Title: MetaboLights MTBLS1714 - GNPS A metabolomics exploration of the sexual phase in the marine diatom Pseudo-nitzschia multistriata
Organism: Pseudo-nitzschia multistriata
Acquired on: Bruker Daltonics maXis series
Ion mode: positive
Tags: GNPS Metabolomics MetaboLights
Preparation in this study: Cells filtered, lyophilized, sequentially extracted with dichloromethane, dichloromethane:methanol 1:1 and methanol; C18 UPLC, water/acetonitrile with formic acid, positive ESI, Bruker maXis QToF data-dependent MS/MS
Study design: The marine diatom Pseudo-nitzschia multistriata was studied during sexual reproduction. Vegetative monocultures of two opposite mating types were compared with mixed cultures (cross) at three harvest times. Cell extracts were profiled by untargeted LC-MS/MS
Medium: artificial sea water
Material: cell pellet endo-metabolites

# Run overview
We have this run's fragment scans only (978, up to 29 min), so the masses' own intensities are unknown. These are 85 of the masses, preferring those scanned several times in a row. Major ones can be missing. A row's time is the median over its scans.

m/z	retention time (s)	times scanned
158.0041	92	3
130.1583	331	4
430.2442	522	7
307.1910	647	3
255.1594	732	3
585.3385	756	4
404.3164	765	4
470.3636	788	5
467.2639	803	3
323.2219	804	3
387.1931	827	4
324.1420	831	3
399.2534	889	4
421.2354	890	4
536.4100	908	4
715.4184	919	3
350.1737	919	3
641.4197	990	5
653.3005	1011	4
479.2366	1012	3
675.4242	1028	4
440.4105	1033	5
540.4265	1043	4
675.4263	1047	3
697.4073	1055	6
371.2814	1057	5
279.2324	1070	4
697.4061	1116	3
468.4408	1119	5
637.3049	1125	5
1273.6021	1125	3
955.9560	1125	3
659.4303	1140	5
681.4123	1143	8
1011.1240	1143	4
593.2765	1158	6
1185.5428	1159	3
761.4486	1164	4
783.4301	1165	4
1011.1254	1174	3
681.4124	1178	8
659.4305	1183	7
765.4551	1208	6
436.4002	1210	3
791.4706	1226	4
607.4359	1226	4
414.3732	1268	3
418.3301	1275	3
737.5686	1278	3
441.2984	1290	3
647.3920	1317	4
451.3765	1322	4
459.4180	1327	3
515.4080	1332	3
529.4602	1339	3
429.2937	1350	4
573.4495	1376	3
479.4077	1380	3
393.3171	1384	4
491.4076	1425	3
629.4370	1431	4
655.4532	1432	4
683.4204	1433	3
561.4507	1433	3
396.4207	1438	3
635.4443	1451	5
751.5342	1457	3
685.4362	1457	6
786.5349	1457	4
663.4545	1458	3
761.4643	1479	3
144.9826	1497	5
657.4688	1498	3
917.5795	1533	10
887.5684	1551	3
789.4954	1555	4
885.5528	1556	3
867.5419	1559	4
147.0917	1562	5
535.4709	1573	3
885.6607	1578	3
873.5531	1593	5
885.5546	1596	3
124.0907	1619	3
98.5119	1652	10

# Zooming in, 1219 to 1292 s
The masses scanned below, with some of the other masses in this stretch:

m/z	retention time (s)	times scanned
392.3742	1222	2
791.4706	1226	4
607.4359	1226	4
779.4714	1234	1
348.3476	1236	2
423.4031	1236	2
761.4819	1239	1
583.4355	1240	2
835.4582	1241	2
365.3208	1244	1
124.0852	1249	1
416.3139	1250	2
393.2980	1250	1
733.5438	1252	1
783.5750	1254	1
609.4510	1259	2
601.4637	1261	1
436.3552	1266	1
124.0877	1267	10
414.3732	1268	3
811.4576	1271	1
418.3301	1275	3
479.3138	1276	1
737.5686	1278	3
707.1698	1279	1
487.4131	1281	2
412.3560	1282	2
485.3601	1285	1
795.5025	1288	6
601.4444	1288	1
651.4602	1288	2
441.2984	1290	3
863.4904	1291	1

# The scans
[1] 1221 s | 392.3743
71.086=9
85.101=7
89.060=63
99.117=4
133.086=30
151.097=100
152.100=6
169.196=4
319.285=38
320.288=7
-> [M+NH4]+ of C22H46O4; a weak lead is 1-[2-[2-(2-hexoxyethoxy)ethoxy]ethoxy]decane, CCCCCCCCCCOCCOCCOCCOCCCCCC or something close to it. Estimated probability 0.51. Likely class: Organooxygen compounds.
Assigned peaks:
319.285 C18H39O4+ loss of C4H11N
169.196 C12H25+
151.097 C6H15O4+
99.117 C7H15+
85.101 C6H13+
71.086 C5H11+

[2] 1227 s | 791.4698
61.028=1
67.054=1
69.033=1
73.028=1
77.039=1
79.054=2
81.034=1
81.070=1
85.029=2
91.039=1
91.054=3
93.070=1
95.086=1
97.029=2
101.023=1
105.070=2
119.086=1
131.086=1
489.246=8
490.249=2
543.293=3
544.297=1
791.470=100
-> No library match. No confident formula. Small ions: 131.086 C10H11+, 119.086 C9H11+, 105.070 C8H9+, 101.023 C4H5O3+, 97.029 C5H5O2+, 95.086 C7H11+, 93.070 C7H9+, 91.054 C7H7+, 91.039 C3H7O3+, 85.029 C4H5O2+, 81.070 C6H9+, 81.034 C5H5O+, 79.054 C6H7+, 77.039 C6H5+, 73.028 C3H5O2+, 67.054 C5H7+, 61.028 C2H5O2+. Often a marker: 91.054 (benzyl or tropylium); isomers are possible.

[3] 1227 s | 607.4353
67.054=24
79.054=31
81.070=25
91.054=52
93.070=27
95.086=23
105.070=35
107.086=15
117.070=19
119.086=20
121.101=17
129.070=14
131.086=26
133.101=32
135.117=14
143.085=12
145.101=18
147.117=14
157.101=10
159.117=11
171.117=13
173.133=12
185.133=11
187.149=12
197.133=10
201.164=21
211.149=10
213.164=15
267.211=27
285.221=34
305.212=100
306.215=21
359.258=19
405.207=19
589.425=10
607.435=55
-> Ion formula probably C39H59O5+.
Assigned peaks:
607.435 C39H59O5+ (precursor)
589.425 C39H57O4+ loss of H2O
359.258 C23H35O3+
305.212 C19H29O3+
285.221 C20H29O+
267.211 C20H27+
213.164 C16H21+
211.149 C16H19+
201.164 C15H21+
197.133 C15H17+
187.149 C14H19+
185.133 C14H17+
173.133 C13H17+
171.117 C13H15+
159.117 C12H15+
157.101 C12H13+
147.117 C11H15+
145.101 C11H13+
143.085 C11H11+
135.117 C10H15+
133.101 C10H13+
131.086 C10H11+
129.070 C10H9+
121.101 C9H13+
119.086 C9H11+
117.070 C9H9+
107.086 C8H11+
105.070 C8H9+
95.086 C7H11+
93.070 C7H9+
91.054 C7H7+
81.070 C6H9+
79.054 C6H7+
67.054 C5H7+

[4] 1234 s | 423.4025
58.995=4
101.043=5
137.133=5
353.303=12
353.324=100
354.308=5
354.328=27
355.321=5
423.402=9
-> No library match. Formula candidates: C28H55S+, score 0.37.

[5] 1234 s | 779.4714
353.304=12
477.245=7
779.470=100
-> Ion formula probably C44H68NaO10+. Estimated probability 0.77.
Assigned peaks:
779.470 C44H68NaO10+ (precursor)
477.245 C24H38NaO8+

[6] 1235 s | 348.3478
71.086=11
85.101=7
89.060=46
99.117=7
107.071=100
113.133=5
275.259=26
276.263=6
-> Ion C20H46NO3+, likely [M+NH4]+ of C20H42O3; structure open. Estimated probability 0.90. Likely class: Organooxygen compounds.
Assigned peaks:
275.259 C16H35O3+ loss of C4H11N
113.133 C8H17+
107.071 C4H11O3+
99.117 C7H15+
85.101 C6H13+
71.086 C5H11+

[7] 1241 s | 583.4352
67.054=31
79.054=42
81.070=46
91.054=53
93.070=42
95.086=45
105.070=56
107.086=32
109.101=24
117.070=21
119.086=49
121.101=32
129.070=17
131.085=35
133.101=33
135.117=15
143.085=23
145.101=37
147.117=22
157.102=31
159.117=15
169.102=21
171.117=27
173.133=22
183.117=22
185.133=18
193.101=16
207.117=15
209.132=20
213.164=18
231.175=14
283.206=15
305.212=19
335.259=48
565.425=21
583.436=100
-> Ion formula probably C37H59O5+.
Assigned peaks:
583.436 C37H59O5+ (precursor)
565.425 C37H57O4+ loss of H2O
335.259 C21H35O3+
305.212 C19H29O3+
283.206 C20H27O+
231.175 C16H23O+
213.164 C16H21+
209.132 C16H17+
207.117 C16H15+
193.101 C15H13+
185.133 C14H17+
183.117 C14H15+
173.133 C13H17+
171.117 C13H15+
169.102 C13H13+
159.117 C12H15+
157.102 C12H13+
147.117 C11H15+
145.101 C11H13+
143.085 C11H11+
135.117 C10H15+
133.101 C10H13+
131.085 C10H11+
129.070 C10H9+
121.101 C9H13+
119.086 C9H11+
117.070 C9H9+
109.101 C8H13+
107.086 C8H11+
105.070 C8H9+
95.086 C7H11+
93.070 C7H9+
91.054 C7H7+
81.070 C6H9+
79.054 C6H7+
67.054 C5H7+

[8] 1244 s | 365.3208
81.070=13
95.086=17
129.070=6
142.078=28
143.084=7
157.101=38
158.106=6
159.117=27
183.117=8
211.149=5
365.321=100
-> Ion formula probably C27H41+. Estimated probability 0.82.
Assigned peaks:
365.321 C27H41+ (precursor)
211.149 C16H19+ loss of C11H22
183.117 C14H15+ loss of C13H26
159.117 C12H15+
157.101 C12H13+
142.078 C11H10+•
129.070 C10H9+
95.086 C7H11+
81.070 C6H9+

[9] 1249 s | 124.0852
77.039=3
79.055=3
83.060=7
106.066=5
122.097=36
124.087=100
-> Ion C6H10N3+, likely [M+H]+ of C6H9N3; structure open.

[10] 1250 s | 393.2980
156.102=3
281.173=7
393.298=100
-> Likely Di(2-ethylhexyl) adipate, CCCCC(CC)COC(=O)CCCCC(=O)OCC(CC)CCCC (C22H42O4, [M+Na]+). Estimated probability 0.72. Likely class: Fatty Acyls. A better scan would help confirm this.
Assigned peaks:
393.298 C22H42NaO4+ (precursor)
281.173 C14H26NaO4+ loss of C8H16
Possible structures for C22H42O4 [M+Na]+ (probability):
72% Di(2-ethylhexyl) adipate, CCCCC(CC)COC(=O)CCCCC(=O)OCC(CC)CCCC
7% Dioctyl adipate, CCCCCCCCOC(=O)CCCCC(=O)OCCCCCCCC
4% bis(6-methylheptyl) hexanedioate, CC(C)CCCCCOC(=O)CCCCC(=O)OCCCCCC(C)C
17% not listed

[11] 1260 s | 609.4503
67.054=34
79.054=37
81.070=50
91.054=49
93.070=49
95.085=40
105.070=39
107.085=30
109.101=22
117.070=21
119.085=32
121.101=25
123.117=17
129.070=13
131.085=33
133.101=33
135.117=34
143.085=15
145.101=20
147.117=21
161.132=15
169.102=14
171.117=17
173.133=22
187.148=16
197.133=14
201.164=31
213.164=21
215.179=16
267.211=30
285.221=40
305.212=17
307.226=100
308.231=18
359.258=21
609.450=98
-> Ion formula probably C39H61O5+.
Assigned peaks:
609.450 C39H61O5+ (precursor)
359.258 C23H35O3+
307.226 C19H31O3+
305.212 C19H29O3+
285.221 C20H29O+
267.211 C20H27+
215.179 C16H23+
213.164 C16H21+
201.164 C15H21+
197.133 C15H17+
187.148 C14H19+
173.133 C13H17+
171.117 C13H15+
169.102 C13H13+
161.132 C12H17+
147.117 C11H15+
145.101 C11H13+
143.085 C11H11+
135.117 C10H15+
133.101 C10H13+
131.085 C10H11+
129.070 C10H9+
123.117 C9H15+
121.101 C9H13+
119.085 C9H11+
117.070 C9H9+
109.101 C8H13+
107.085 C8H11+
105.070 C8H9+
95.085 C7H11+
93.070 C7H9+
91.054 C7H7+
81.070 C6H9+
79.054 C6H7+
67.054 C5H7+

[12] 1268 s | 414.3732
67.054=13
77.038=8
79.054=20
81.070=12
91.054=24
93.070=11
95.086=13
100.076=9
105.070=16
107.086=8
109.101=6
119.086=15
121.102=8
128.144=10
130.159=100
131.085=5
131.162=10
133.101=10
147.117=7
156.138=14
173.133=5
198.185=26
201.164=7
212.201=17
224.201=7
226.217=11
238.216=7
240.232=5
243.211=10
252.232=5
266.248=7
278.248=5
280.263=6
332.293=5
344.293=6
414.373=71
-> Ion C28H48NO+, likely [M+H]+ of C28H47NO; structure open. Estimated probability 0.80.
Assigned peaks:
414.373 C28H48NO+ (precursor)
344.293 C23H38NO+ loss of C5H10
280.263 C18H34NO+ loss of C10H14
278.248 C18H32NO+ loss of C10H16
266.248 C17H32NO+ loss of C11H16
252.232 C16H30NO+ loss of C12H18
243.211 C18H27+ loss of C10H21NO
240.232 C15H30NO+ loss of C13H18
238.216 C15H28NO+ loss of C13H20
226.217 C14H28NO+ loss of C14H20
224.201 C14H26NO+ loss of C14H22
212.201 C13H26NO+
201.164 C15H21+
198.185 C12H24NO+
173.133 C13H17+
156.138 C9H18NO+
147.117 C11H15+
133.101 C10H13+
131.085 C10H11+
130.159 C8H20N+
128.144 C8H18N+
121.102 C9H13+
119.086 C9H11+
109.101 C8H13+
107.086 C8H11+
105.070 C8H9+
100.076 C5H10NO+
95.086 C7H11+
93.070 C7H9+
91.054 C7H7+
81.070 C6H9+
79.054 C6H7+
77.038 C6H5+
67.054 C5H7+
Possible structures for C28H47NO [M+H]+ (probability):
14% CCC=CCC=CCC=CCC=CCC=CCCCC(=O)N(CCCC)CCCC (in silico)
6% CCC=CCC=CCC=CCC=CCC=CCCCC(=O)NCCCCCCCC (in silico)
80% not listed

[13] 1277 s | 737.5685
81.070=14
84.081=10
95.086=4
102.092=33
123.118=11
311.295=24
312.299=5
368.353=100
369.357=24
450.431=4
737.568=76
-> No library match. No confident formula. Small ions: 123.118 C9H15+, 102.092 C5H12NO+, 84.081 C5H10N+, 81.070 C6H9+.

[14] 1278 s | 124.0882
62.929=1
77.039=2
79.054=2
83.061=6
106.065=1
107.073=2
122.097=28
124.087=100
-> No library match. No confident formula. Small ions: 83.061 C4H7N2+, 79.054 C6H7+, 77.039 C6H5+.

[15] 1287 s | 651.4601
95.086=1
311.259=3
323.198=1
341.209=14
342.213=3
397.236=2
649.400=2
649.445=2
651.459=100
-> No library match. Formula candidates: C34H68O9P+, score 0.60; C36H63N2O8+, score 0.14. Top candidate: [M+H]+ of C34H67O9P. If C34H68O9P+: peaks explained: 397.236 C18H38O7P+, 341.209 C15H34O6P+, 323.198 C15H32O5P+, 311.259 C19H35O3+, 95.086 C7H11+.

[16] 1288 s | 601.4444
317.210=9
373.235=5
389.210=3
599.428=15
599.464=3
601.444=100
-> Ion formula probably C35H62NaO6+.

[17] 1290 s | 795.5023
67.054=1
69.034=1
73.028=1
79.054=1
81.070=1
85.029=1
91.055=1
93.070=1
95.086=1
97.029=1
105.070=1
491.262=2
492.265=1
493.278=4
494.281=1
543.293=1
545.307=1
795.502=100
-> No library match. No confident formula. Small ions: 105.070 C8H9+, 97.029 C5H5O2+, 95.086 C7H11+, 93.070 C7H9+, 91.055 C7H7+, 85.029 C4H5O2+, 81.070 C6H9+, 79.054 C6H7+, 73.028 C3H5O2+, 69.034 C4H5O+, 67.054 C5H7+. Often a marker: 91.055 (benzyl or tropylium); isomers are possible.

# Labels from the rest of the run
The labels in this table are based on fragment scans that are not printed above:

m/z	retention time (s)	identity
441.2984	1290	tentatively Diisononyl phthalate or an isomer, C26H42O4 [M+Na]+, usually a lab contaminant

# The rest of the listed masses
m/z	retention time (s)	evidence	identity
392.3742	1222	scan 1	tentatively 1-[2-[2-(2-hexoxyethoxy)ethoxy]ethoxy]decane or an isomer, C22H46O4 [M+NH4]+, usually a lab contaminant
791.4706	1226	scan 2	unlabelled
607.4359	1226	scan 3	tentatively C39H59O5+
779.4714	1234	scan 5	tentatively C44H68NaO10+
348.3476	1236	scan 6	probably C20H42O3 [M+NH4]+, in a PEG-type series, so probably a contaminant
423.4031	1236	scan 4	unlabelled
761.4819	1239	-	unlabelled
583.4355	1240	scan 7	tentatively C37H59O5+
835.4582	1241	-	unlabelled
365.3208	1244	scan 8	tentatively C27H41+
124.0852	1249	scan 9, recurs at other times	probably C6H9N3 [M+H]+ (perhaps background, or a peak's tail)
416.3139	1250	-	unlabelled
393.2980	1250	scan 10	likely Di(2-ethylhexyl) adipate, C22H42O4 [M+Na]+, usually a lab contaminant
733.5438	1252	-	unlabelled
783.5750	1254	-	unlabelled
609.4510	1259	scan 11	tentatively C39H61O5+
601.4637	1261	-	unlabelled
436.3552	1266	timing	probably [M+Na]+ of the molecule that gives 414.3732 (C28H47NO)
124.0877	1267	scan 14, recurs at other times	unlabelled (perhaps background, or a peak's tail)
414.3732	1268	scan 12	probably C28H47NO [M+H]+
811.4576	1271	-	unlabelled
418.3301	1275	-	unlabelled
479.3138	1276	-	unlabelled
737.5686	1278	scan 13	unlabelled
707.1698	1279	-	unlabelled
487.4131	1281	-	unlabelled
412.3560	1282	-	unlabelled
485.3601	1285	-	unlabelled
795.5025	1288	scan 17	unlabelled
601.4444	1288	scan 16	tentatively C35H62NaO6+
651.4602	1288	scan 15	unlabelled
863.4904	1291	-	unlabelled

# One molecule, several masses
- At 1268 s, 2 masses probably come from one molecule, C28H47NO: 414.3732 [M+H]+ and 436.3552 [M+Na]+.